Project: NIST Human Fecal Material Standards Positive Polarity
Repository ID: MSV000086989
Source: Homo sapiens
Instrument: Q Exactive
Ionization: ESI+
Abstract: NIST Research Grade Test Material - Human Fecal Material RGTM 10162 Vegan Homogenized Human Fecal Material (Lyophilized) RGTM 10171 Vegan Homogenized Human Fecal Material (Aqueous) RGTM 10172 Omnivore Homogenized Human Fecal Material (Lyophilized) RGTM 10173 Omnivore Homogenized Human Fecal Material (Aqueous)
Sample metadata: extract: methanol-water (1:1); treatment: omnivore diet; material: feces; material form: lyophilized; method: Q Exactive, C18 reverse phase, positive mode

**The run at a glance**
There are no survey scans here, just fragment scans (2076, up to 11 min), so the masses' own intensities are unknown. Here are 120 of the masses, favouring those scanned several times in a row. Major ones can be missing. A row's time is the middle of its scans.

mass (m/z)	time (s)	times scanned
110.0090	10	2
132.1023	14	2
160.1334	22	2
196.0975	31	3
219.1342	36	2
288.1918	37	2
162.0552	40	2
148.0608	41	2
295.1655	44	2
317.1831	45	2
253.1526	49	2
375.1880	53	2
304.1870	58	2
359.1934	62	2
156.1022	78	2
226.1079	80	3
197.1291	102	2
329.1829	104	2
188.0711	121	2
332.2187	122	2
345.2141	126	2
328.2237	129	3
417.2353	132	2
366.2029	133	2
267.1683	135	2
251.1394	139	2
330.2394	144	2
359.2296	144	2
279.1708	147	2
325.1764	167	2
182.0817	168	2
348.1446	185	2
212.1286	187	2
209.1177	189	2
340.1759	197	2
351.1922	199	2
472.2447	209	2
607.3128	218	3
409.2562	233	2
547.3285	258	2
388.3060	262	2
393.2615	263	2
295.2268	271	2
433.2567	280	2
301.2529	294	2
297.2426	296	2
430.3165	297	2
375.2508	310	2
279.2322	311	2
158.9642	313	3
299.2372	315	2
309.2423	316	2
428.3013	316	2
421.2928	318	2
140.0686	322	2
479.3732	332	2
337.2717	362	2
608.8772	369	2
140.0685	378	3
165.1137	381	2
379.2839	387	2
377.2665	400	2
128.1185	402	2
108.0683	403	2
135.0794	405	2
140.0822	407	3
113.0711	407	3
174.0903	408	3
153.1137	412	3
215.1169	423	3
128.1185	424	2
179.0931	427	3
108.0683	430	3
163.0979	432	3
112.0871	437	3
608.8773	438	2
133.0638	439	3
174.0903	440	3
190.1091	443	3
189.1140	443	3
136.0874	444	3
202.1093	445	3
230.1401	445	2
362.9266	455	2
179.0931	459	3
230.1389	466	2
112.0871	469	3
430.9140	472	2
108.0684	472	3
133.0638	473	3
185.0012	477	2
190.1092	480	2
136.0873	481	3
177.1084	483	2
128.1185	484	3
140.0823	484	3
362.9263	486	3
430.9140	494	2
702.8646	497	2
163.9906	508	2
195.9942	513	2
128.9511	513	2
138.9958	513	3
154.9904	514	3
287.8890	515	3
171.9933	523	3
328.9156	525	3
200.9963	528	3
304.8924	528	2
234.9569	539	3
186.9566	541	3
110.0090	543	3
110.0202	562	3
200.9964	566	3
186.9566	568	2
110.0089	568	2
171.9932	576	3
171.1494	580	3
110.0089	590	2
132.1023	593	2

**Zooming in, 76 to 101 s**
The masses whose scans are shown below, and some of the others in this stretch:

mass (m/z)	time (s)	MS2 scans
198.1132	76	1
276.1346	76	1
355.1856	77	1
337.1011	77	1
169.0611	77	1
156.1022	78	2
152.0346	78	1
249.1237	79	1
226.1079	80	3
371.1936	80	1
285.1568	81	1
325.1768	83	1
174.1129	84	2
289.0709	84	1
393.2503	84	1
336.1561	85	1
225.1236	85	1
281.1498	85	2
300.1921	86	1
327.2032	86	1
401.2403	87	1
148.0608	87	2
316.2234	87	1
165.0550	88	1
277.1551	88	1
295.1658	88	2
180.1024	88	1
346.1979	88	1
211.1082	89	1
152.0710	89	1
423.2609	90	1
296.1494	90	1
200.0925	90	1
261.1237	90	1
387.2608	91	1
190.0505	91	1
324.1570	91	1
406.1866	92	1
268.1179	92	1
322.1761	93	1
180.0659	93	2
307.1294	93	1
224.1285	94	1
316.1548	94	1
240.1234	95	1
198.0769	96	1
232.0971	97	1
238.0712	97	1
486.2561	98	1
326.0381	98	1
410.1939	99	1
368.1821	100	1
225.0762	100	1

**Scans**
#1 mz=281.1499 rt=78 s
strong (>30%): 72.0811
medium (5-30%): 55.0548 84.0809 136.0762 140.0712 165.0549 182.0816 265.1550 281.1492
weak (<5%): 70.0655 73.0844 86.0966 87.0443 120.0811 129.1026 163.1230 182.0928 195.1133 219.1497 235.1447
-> Level 3: C14H20N2O4 | [M+H]+ | Val-Tyr or isomer | CC(C)C(N)C(=O)NC(Cc1ccc(O)cc1)C(=O)O.
Peak formulas, by exact mass: 55.0548 C4H7+; 72.0811 C4H10N+; 136.0762 C8H10NO+; 165.0549 C9H9O3+; 182.0816 C9H12NO3+ loss of C5H9NO; 281.1492 C14H21N2O4+ precursor

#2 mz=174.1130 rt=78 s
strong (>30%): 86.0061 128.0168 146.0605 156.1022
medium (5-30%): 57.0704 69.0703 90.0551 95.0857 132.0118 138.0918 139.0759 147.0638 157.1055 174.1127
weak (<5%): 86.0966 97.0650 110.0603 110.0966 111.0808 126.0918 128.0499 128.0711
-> Ion C8H16NO3+, likely [M+H]+ of C8H15NO3; structure open.

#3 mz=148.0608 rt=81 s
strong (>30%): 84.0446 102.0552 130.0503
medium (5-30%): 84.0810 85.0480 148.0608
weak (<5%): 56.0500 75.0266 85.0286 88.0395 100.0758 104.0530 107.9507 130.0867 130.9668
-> glutamic acid, C5H9NO4, [M+H]+, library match (level 2). SMILES NC(CCC(=O)O)C(=O)O.
Peak formulas, by exact mass: 56.0500 C3H6N+ loss of C2H4O4; 84.0446 C4H6NO+ loss of CH2O2 + H2O; 85.0286 C4H5O2+ loss of CH5NO2; 102.0552 C4H8NO2+ loss of CH2O2; 130.0503 C5H8NO3+ loss of H2O; 148.0608 C5H10NO4+ precursor

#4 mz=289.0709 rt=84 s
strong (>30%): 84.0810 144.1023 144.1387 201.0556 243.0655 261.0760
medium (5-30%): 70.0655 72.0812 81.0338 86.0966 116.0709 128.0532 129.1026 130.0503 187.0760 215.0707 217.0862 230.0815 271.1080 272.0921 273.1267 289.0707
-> Precursor loses CO to 261.0760, CH2O2 to 243.0655, C2H2O3 to 215.0707. Fragments with one fitting formula: 144.1023 C7H14NO2+, 130.0503 C5H8NO3+, 129.1026 C6H13N2O+, 116.0709 C5H10NO2+, 86.0966 C5H12N+, 84.0810 C5H10N+, 81.0338 C5H5O+, 72.0812 C4H10N+, 70.0655 C4H8N+. Formula: undetermined. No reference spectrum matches.

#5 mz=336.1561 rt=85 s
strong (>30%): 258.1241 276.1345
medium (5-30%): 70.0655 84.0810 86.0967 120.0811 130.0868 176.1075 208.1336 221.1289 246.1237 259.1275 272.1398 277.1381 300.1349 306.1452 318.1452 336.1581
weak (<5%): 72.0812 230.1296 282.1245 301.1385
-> Ion C16H22N3O5+, likely [M+H]+ of C16H21N3O5; structure open.
Peak formulas, by exact mass: 70.0655 C4H8N+; 72.0812 C4H10N+; 84.0810 C5H10N+; 86.0967 C5H12N+; 120.0811 C8H10N+; 130.0868 C6H12NO2+; 176.1075 C11H14NO+; 208.1336 C12H18NO2+; 221.1289 C12H17N2O2+; 230.1296 C13H16N3O+; 246.1237 C13H16N3O2+ loss of C3H6O3; 258.1241 C14H16N3O2+ loss of C2H6O3; 272.1398 C15H18N3O2+ loss of CH2O2 + H2O; 276.1345 C14H18N3O3+ loss of C2H4O2; 282.1245 C16H16N3O2+ loss of 3 H2O; 300.1349 C16H18N3O3+ loss of 2 H2O; 306.1452 C15H20N3O4+ loss of CH2O; 318.1452 C16H20N3O4+ loss of H2O; 336.1581 C16H22N3O5+ precursor

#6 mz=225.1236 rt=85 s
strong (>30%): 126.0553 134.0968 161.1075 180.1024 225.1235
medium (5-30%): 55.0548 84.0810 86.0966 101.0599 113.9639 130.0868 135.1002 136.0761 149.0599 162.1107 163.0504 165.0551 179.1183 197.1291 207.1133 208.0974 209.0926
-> Ion formula C11H17N2O3+; adduct and structure open.
Peak formulas, by exact mass: 55.0548 C4H7+; 84.0810 C5H10N+; 86.0966 C5H12N+; 101.0599 C5H9O2+; 126.0553 C6H8NO2+ loss of C5H9NO; 130.0868 C6H12NO2+ loss of C5H5NO; 134.0968 C9H12N+ loss of C2H5NO3; 136.0761 C8H10NO+ loss of C3H7NO2; 149.0599 C9H9O2+ loss of C2H8N2O; 161.1075 C10H13N2+ loss of CH2O2 + H2O; 163.0504 C8H7N2O2+; 165.0551 C9H9O3+ loss of C2H8N2; 179.1183 C10H15N2O+ loss of CH2O2; 180.1024 C10H14NO2+ loss of CH3NO; 197.1291 C10H17N2O2+ loss of CO; 207.1133 C11H15N2O2+ loss of H2O; 208.0974 C11H14NO3+ loss of NH3; 209.0926 C10H13N2O3+ loss of CH4; 225.1235 C11H17N2O3+ precursor

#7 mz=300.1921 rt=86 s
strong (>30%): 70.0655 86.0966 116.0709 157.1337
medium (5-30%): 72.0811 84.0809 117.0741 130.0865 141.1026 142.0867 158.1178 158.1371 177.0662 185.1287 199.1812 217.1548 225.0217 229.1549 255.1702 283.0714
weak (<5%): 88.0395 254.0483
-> Ion C14H26N3O4+, likely [M+H]+ of C14H25N3O4; structure open.
Chance of each structure for C14H25N3O4 [M+H]+: Ala-Ile-Pro, CCC(C)C(NC(=O)C(C)N)C(=O)N1CCCC1C(=O)O: 0.50; Ala-Leu-Pro, CC(C)CC(NC(=O)C(C)N)C(=O)N1CCCC1C(=O)O: 0.04; Leu-Ala-Pro, CC(C)CC(N)C(=O)NC(C)C(=O)N1CCCC1C(=O)O: 0.03; other: 0.43
Peak formulas, by exact mass: 70.0655 C4H8N+; 72.0811 C4H10N+; 84.0809 C5H10N+; 86.0966 C5H12N+; 88.0395 C3H6NO2+; 116.0709 C5H10NO2+; 130.0865 C6H12NO2+; 141.1026 C7H13N2O+; 142.0867 C7H12NO2+; 157.1337 C8H17N2O+; 158.1178 C8H16NO2+; 185.1287 C9H17N2O2+; 199.1812 C11H23N2O+; 217.1548 C10H21N2O3+ loss of C4H5NO; 229.1549 C11H21N2O3+ loss of C3H5NO; 255.1702 C13H23N2O3+ loss of CH3NO

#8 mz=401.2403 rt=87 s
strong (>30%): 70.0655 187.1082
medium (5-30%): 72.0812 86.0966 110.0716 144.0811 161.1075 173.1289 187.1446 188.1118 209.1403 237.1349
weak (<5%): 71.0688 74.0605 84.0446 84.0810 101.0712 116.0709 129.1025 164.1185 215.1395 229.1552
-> Ion C18H33N4O6+, likely [M+H]+ of C18H32N4O6; structure open.
Chance of each structure for C18H32N4O6 [M+H]+: CCC(C)C(NC(=O)C(N)C(C)O)C(=O)N1CCCC1C(=O)NC(C)C(=O)O (in silico): 0.08; CC(C)CC(NC(=O)C(N)C(C)O)C(=O)N1CCCC1C(=O)NC(C)C(=O)O (in silico): 0.06; other: 0.86
Peak formulas, by exact mass: 70.0655 C4H8N+; 72.0812 C4H10N+; 86.0966 C5H12N+; 101.0712 C4H9N2O+; 110.0716 C5H8N3+; 144.0811 C10H10N+; 161.1075 C10H13N2+; 173.1289 C8H17N2O2+; 187.1082 C8H15N2O3+; 187.1446 C9H19N2O2+; 209.1403 C10H17N4O+; 237.1349 C11H17N4O2+

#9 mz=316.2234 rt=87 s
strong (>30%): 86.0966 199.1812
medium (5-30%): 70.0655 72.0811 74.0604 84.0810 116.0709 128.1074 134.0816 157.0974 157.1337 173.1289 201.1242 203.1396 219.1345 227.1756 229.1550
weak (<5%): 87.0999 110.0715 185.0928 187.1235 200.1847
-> Ion C15H30N3O4+, likely [M+H]+ of C15H29N3O4; structure open.
Peak formulas, by exact mass: 70.0655 C4H8N+; 72.0811 C4H10N+; 74.0604 C3H8NO+; 84.0810 C5H10N+; 86.0966 C5H12N+; 116.0709 C5H10NO2+; 128.1074 C7H14NO+; 134.0816 C5H12NO3+; 157.0974 C7H13N2O2+; 157.1337 C8H17N2O+; 173.1289 C8H17N2O2+; 185.0928 C8H13N2O3+; 199.1812 C11H23N2O+; 201.1242 C9H17N2O3+; 203.1396 C9H19N2O3+; 219.1345 C9H19N2O4+ loss of C6H11N; 227.1756 C12H23N2O2+ loss of C3H7NO2; 229.1550 C11H21N2O3+ loss of C4H9NO

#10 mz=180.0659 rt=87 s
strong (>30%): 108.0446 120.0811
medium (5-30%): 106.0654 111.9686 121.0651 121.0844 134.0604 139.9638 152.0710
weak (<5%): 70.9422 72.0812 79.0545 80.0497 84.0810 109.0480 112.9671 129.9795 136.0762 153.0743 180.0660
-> Ion formula C9H10NO3+; adduct and structure open.
Chance of each structure: 2-[2-formyl-5-(hydroxymethyl)pyrrol-1-yl]propanoic acid, CC(C(=O)O)n1c(C=O)ccc1CO as [M+H-H2O]+ (in silico): 0.12; CC1C(=O)OCc2ccc(C=O)n21 as [M+H]+: 0.08; other: 0.80
Peak formulas, by exact mass: 106.0654 C7H8N+ loss of C2H2O3; 108.0446 C6H6NO+ loss of C3H4O2; 121.0651 C8H9O+ loss of CHNO2; 134.0604 C8H8NO+ loss of CH2O2; 152.0710 C8H10NO2+ loss of CO; 180.0660 C9H10NO3+ precursor

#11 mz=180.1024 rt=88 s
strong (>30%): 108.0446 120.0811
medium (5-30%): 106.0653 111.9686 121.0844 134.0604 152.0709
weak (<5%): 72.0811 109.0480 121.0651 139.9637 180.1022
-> Ion C10H14NO2+, likely [M+H]+ of C10H13NO2; structure open.
Peak formulas, by exact mass: 106.0653 C7H8N+ loss of C3H6O2; 108.0446 C6H6NO+ loss of C4H8O; 120.0811 C8H10N+ loss of C2H4O2; 121.0651 C8H9O+ loss of C2H5NO; 134.0604 C8H8NO+ loss of C2H6O; 152.0709 C8H10NO2+ loss of C2H4; 180.1022 C10H14NO2+ precursor

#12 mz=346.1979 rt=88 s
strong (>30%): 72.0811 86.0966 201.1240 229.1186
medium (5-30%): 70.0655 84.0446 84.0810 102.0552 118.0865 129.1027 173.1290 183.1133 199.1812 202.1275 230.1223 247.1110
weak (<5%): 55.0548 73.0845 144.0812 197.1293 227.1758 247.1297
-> Ion C15H28N3O6+, likely [M+H]+ of C15H27N3O6; structure open.
Peak formulas, by exact mass: 70.0655 C4H8N+; 72.0811 C4H10N+; 84.0446 C4H6NO+; 84.0810 C5H10N+; 86.0966 C5H12N+; 102.0552 C4H8NO2+; 118.0865 C5H12NO2+; 129.1027 C6H13N2O+; 144.0812 C10H10N+; 173.1290 C8H17N2O2+; 183.1133 C9H15N2O2+; 199.1812 C11H23N2O+; 201.1240 C9H17N2O3+; 227.1758 C12H23N2O2+; 229.1186 C10H17N2O4+

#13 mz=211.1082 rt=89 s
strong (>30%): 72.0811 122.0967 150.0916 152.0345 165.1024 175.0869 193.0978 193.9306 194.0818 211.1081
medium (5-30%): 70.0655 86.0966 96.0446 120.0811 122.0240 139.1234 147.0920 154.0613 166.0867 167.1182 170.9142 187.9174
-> Ion C10H15N2O3+, likely [M+H]+ of C10H14N2O3; structure open.
Chance of each structure for C10H14N2O3 [M+H]+: NCCCCn1c(C=O)ccc1C(=O)O (in silico): 0.17; other: 0.83
Peak formulas, by exact mass: 70.0655 C4H8N+; 72.0811 C4H10N+; 86.0966 C5H12N+; 96.0446 C5H6NO+; 120.0811 C8H10N+ loss of C2H5NO3; 122.0240 C6H4NO2+ loss of C4H11NO; 122.0967 C8H12N+ loss of C2H3NO3; 139.1234 C8H15N2+ loss of C2O3; 147.0920 C9H11N2+ loss of CH2O2 + H2O; 150.0916 C9H12NO+ loss of CH3NO2; 152.0345 C7H6NO3+ loss of C3H9N; 165.1024 C9H13N2O+ loss of CH2O2; 166.0867 C9H12NO2+ loss of CH3NO; 167.1182 C9H15N2O+ loss of CO2; 175.0869 C10H11N2O+ loss of 2 H2O; 193.0978 C10H13N2O2+ loss of H2O; 194.0818 C10H12NO3+ loss of NH3; 211.1081 C10H15N2O3+ precursor

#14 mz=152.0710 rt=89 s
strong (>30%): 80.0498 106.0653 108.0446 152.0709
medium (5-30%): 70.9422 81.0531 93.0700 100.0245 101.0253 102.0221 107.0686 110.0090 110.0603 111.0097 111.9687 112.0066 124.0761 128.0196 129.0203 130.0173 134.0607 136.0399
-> Ion formula C8H10NO2+; adduct and structure open. May be an in-source fragment.
Peak formulas, by exact mass: 80.0498 C5H6N+ loss of C3H4O2; 93.0700 C7H9+ loss of CHNO2; 106.0653 C7H8N+ loss of CH2O2; 108.0446 C6H6NO+ loss of C2H4O; 110.0603 C6H8NO+ loss of C2H2O; 124.0761 C7H10NO+ loss of CO; 134.0607 C8H8NO+ loss of H2O; 136.0399 C7H6NO2+ loss of CH4; 152.0709 C8H10NO2+ precursor

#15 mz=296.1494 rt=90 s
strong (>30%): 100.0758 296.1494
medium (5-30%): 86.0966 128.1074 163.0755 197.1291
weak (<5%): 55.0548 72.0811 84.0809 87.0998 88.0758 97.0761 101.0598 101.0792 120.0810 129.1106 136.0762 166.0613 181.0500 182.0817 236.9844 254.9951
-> Ion C15H22NO5+, likely [M+H]+ of C15H21NO5; structure open.
Peak formulas, by exact mass: 55.0548 C4H7+; 72.0811 C4H10N+; 84.0809 C5H10N+; 86.0966 C5H12N+; 88.0758 C4H10NO+; 100.0758 C5H10NO+; 101.0598 C5H9O2+; 120.0810 C8H10N+; 128.1074 C7H14NO+; 136.0762 C8H10NO+; 163.0755 C10H11O2+; 181.0500 C9H9O4+; 182.0817 C9H12NO3+; 296.1494 C15H22NO5+ precursor

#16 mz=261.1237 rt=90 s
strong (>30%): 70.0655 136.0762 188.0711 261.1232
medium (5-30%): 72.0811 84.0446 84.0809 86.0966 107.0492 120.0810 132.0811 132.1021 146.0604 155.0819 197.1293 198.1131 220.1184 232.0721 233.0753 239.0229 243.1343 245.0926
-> [M+H]+ of C14H16N2O3; a weak lead is cyclo(tyrosyl-prolyl), O=C1NC(Cc2ccc(O)cc2)C(=O)N2CCCC12 or something close to it.
Peak formulas, by exact mass: 70.0655 C4H8N+; 72.0811 C4H10N+; 84.0446 C4H6NO+; 84.0809 C5H10N+; 86.0966 C5H12N+; 107.0492 C7H7O+; 120.0810 C8H10N+; 132.0811 C9H10N+; 136.0762 C8H10NO+; 146.0604 C9H8NO+; 155.0819 C7H11N2O2+; 188.0711 C11H10NO2+ loss of C3H7NO; 245.0926 C13H13N2O3+ loss of CH4; 261.1232 C14H17N2O3+ precursor

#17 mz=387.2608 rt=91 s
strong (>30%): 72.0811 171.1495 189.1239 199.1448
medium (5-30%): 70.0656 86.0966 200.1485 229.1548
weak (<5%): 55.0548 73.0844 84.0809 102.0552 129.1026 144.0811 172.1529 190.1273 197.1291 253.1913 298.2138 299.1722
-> Ion C18H35N4O5+, likely [M+H]+ of C18H34N4O5; structure open. Likely class: Polypeptides.
Chance of each structure for C18H34N4O5 [M+H]+: CC(NC(=O)C(NC(=O)C(NC(=O)C(N)C(C)C)C(C)C)C(C)C)C(=O)O (in silico): 0.14; other: 0.86
Peak formulas, by exact mass: 70.0656 C4H8N+; 72.0811 C4H10N+; 84.0809 C5H10N+; 86.0966 C5H12N+; 171.1495 C9H19N2O+; 189.1239 C8H17N2O3+; 199.1448 C10H19N2O2+; 229.1548 C11H21N2O3+

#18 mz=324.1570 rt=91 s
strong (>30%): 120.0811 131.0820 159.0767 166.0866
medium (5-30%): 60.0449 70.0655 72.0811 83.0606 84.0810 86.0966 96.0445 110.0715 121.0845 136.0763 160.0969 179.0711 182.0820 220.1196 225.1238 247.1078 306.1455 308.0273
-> [M+H]+ of C15H21N3O5; a weak lead is Ser-Ala-Phe, CC(NC(=O)C(N)CO)C(=O)NC(Cc1ccccc1)C(=O)O or something close to it.
Peak formulas, by exact mass: 60.0449 C2H6NO+; 70.0655 C4H8N+; 72.0811 C4H10N+; 83.0606 C4H7N2+; 84.0810 C5H10N+; 86.0966 C5H12N+; 96.0445 C5H6NO+; 110.0715 C5H8N3+; 120.0811 C8H10N+; 131.0820 C5H11N2O2+; 136.0763 C8H10NO+; 159.0767 C6H11N2O3+; 160.0969 C7H14NO3+; 166.0866 C9H12NO2+; 179.0711 C10H11O3+; 182.0820 C9H12NO3+; 225.1238 C11H17N2O3+ loss of C4H5NO2; 247.1078 C13H15N2O3+ loss of C2H7NO2; 306.1455 C15H20N3O4+ loss of H2O

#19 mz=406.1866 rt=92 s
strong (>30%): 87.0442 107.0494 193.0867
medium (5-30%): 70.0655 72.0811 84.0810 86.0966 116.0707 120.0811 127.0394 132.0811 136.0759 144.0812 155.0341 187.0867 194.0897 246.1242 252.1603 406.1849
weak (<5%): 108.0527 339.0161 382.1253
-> Ion formula probably C21H28NO7+.
Peak formulas, by exact mass: 70.0655 C4H8N+; 72.0811 C4H10N+; 84.0810 C5H10N+; 86.0966 C5H12N+; 87.0442 C4H7O2+; 107.0494 C7H7O+; 116.0707 C5H10NO2+; 120.0811 C8H10N+; 127.0394 C6H7O3+; 132.0811 C9H10N+; 136.0759 C8H10NO+; 144.0812 C10H10N+; 155.0341 C7H7O4+; 193.0867 C11H13O3+; 252.1603 C14H22NO3+; 406.1849 C21H28NO7+ precursor

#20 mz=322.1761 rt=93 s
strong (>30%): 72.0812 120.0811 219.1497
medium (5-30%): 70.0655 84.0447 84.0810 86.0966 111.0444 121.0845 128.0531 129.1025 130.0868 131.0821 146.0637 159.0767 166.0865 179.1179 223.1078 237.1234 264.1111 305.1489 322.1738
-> Ion C16H24N3O4+, likely [M+H]+ of C16H23N3O4; structure open.
Chance of each structure for C16H23N3O4 [M+H]+: Val-Phe-Gly, CC(C)C(N)C(=O)NC(Cc1ccccc1)C(=O)NCC(=O)O: 0.24; other: 0.76
Peak formulas, by exact mass: 70.0655 C4H8N+; 72.0812 C4H10N+; 84.0447 C4H6NO+; 84.0810 C5H10N+; 86.0966 C5H12N+; 111.0444 C6H7O2+; 120.0811 C8H10N+; 129.1025 C6H13N2O+; 130.0868 C6H12NO2+; 131.0821 C5H11N2O2+; 159.0767 C6H11N2O3+; 166.0865 C9H12NO2+; 179.1179 C10H15N2O+; 219.1497 C13H19N2O+; 223.1078 C11H15N2O3+ loss of C5H9NO; 237.1234 C12H17N2O3+ loss of C4H7NO; 322.1738 C16H24N3O4+ precursor

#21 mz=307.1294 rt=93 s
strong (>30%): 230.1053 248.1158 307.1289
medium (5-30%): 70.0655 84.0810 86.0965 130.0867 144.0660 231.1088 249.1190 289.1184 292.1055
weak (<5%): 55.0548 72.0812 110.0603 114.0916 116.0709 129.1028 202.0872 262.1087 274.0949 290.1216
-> Comes out with scan 18, and together they fit one molecule, C15H21N3O5, as [M+H]+ there and [M+H-NH3]+ here. The ion is then C15H19N2O5+.
Peak formulas, by exact mass: 55.0548 C4H7+; 70.0655 C4H8N+; 72.0812 C4H10N+; 84.0810 C5H10N+; 86.0965 C5H12N+; 110.0603 C6H8NO+; 114.0916 C6H12NO+; 130.0867 C6H12NO2+; 144.0660 C6H10NO3+; 202.0872 C12H12NO2+; 230.1053 C13H14N2O2+•; 248.1158 C13H16N2O3+•; 289.1184 C15H17N2O4+ loss of H2O; 292.1055 C14H16N2O5+•; 307.1289 C15H19N2O5+ precursor

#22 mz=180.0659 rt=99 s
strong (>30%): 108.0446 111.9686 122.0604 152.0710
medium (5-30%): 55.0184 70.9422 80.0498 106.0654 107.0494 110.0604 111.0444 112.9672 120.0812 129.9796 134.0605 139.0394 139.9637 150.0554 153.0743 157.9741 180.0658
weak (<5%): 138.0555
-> Ion formula probably C9H10NO3+.
Chance of each structure for C9H9NO3 [M+H]+: CC1C(=O)OCc2ccc(C=O)n21: 0.22; other: 0.78
Peak formulas, by exact mass: 55.0184 C3H3O+; 80.0498 C5H6N+; 106.0654 C7H8N+ loss of C2H2O3; 107.0494 C7H7O+ loss of C2H3NO2; 108.0446 C6H6NO+ loss of C3H4O2; 110.0604 C6H8NO+ loss of C3H2O2; 111.0444 C6H7O2+ loss of C3H3NO; 122.0604 C7H8NO+ loss of C2H2O2; 134.0605 C8H8NO+ loss of CH2O2; 138.0555 C7H8NO2+ loss of C2H2O; 139.0394 C7H7O3+ loss of C2H3N; 150.0554 C8H8NO2+ loss of CH2O; 152.0710 C8H10NO2+ loss of CO; 180.0658 C9H10NO3+ precursor

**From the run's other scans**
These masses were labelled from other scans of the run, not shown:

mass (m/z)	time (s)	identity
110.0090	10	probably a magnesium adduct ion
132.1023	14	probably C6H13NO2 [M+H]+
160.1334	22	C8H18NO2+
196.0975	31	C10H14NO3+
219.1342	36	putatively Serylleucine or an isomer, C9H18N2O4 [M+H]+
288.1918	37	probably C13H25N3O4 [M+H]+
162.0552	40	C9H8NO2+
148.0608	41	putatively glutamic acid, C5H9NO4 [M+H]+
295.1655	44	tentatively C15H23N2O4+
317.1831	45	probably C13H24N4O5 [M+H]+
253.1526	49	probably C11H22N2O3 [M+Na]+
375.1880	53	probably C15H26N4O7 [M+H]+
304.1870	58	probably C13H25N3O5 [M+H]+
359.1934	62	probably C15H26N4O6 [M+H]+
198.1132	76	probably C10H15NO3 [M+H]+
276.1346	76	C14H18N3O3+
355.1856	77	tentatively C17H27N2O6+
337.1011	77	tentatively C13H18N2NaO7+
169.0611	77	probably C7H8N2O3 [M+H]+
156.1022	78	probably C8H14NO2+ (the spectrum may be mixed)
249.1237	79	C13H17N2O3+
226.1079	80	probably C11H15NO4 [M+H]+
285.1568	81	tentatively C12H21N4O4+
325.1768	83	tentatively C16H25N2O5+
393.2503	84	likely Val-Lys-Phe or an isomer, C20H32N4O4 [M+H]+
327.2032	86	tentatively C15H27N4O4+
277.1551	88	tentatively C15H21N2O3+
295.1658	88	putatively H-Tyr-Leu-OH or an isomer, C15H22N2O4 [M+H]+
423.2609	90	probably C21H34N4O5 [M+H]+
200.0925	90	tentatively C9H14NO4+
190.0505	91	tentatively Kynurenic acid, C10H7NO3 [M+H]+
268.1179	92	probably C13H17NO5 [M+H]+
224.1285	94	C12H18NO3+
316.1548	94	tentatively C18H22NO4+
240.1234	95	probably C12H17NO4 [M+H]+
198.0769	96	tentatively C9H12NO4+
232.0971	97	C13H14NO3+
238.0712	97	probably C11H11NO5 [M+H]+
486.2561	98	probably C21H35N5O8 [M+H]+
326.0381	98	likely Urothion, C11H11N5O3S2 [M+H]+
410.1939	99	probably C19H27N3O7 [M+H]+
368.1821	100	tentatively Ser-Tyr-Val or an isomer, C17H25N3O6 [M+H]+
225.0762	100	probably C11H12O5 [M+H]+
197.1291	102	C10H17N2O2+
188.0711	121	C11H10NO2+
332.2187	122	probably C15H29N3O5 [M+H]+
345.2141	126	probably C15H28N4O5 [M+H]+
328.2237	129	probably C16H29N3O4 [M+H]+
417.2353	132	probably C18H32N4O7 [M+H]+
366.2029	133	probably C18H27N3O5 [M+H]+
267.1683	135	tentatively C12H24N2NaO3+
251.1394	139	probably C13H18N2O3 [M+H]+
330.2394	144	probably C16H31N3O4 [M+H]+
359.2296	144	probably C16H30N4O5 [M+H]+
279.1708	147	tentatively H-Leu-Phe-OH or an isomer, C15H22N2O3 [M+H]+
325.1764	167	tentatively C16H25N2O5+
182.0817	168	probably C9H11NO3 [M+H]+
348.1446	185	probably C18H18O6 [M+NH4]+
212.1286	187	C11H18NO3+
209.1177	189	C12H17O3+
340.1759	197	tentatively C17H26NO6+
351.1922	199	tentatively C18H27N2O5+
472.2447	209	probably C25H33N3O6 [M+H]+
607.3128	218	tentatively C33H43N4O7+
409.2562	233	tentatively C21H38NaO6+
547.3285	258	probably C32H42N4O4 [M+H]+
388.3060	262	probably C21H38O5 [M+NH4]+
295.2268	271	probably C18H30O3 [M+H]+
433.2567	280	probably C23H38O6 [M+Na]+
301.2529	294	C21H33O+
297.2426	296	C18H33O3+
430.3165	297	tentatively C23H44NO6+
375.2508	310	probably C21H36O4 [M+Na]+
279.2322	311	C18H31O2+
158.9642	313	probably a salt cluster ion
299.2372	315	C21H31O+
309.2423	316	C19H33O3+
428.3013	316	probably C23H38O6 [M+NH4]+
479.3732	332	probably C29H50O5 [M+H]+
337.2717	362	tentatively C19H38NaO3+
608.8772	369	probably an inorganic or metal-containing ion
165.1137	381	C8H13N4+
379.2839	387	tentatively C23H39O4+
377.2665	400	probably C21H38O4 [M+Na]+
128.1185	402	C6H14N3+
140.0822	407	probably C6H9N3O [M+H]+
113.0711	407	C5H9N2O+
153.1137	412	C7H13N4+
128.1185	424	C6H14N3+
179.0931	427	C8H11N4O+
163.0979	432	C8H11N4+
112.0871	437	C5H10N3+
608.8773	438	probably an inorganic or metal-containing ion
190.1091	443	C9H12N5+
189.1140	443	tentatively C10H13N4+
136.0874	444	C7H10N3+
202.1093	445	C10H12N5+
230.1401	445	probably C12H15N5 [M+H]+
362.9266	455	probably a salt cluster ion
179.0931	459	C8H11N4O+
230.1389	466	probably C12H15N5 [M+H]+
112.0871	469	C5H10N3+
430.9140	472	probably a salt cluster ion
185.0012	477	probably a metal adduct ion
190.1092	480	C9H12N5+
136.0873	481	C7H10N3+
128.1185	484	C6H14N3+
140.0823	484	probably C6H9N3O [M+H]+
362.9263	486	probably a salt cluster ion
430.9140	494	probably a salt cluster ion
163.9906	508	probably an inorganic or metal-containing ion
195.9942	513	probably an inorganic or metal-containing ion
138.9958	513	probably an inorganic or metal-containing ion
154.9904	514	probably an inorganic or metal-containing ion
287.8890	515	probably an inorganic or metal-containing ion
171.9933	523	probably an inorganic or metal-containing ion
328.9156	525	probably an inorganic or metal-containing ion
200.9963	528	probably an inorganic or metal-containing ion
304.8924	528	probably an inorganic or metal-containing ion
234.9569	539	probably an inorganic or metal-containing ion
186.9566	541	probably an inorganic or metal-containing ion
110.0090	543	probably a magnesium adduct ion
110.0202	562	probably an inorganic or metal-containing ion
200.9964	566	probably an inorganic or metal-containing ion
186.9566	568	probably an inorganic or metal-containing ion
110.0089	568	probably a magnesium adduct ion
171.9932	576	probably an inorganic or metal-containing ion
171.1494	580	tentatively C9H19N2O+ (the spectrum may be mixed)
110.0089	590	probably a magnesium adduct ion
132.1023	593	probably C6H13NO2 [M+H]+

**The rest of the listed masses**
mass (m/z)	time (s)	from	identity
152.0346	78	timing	probably [M+H-NH3]+ of the molecule that gives 169.0611 (C7H8N2O3)
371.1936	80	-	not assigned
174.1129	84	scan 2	probably C8H15NO3 [M+H]+
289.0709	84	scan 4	not assigned
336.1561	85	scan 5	probably C16H21N3O5 [M+H]+
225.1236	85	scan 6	C11H17N2O3+
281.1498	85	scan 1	tentatively Val-Tyr or an isomer, C14H20N2O4 [M+H]+
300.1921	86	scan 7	probably C14H25N3O4 [M+H]+
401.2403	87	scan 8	probably C18H32N4O6 [M+H]+
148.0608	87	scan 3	putatively glutamic acid, C5H9NO4 [M+H]+
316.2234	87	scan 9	probably C15H29N3O4 [M+H]+
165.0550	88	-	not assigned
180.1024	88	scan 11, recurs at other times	probably C10H13NO2 [M+H]+ (perhaps background, or a peak's tail)
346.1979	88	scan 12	probably C15H27N3O6 [M+H]+
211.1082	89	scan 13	probably C10H14N2O3 [M+H]+
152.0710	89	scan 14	C8H10NO2+
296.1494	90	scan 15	probably C15H21NO5 [M+H]+
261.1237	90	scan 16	tentatively cyclo(tyrosyl-prolyl) or an isomer, C14H16N2O3 [M+H]+
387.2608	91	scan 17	probably C18H34N4O5 [M+H]+
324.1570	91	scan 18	tentatively Ser-Ala-Phe or an isomer, C15H21N3O5 [M+H]+
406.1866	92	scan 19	tentatively C21H28NO7+
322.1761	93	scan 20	probably C16H23N3O4 [M+H]+
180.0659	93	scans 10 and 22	C9H10NO3+
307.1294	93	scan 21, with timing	probably [M+H-NH3]+ of the molecule that gives 324.1570 (tentatively Ser-Ala-Phe or an isomer)
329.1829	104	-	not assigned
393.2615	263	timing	probably [M+Na]+ of the molecule that gives 388.3060 (C21H38O5)
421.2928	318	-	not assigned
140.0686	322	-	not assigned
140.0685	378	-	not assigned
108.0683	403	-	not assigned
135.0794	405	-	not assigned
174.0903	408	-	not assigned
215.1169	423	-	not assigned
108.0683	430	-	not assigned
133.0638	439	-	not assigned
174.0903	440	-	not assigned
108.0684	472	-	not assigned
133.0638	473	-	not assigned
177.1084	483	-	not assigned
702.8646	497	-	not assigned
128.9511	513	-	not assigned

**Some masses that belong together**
- At 77 s, 2 masses probably come from one molecule, C7H8N2O3: 169.0611 [M+H]+ and 152.0346 [M+H-NH3]+.
- At 91 s, 2 masses probably come from one molecule, tentatively Ser-Ala-Phe or an isomer (C15H21N3O5): 324.1570 [M+H]+ and 307.1294 [M+H-NH3]+.
- At 262 s, 2 masses probably come from one molecule, C21H38O5: 388.3060 [M+NH4]+ and 393.2615 [M+Na]+.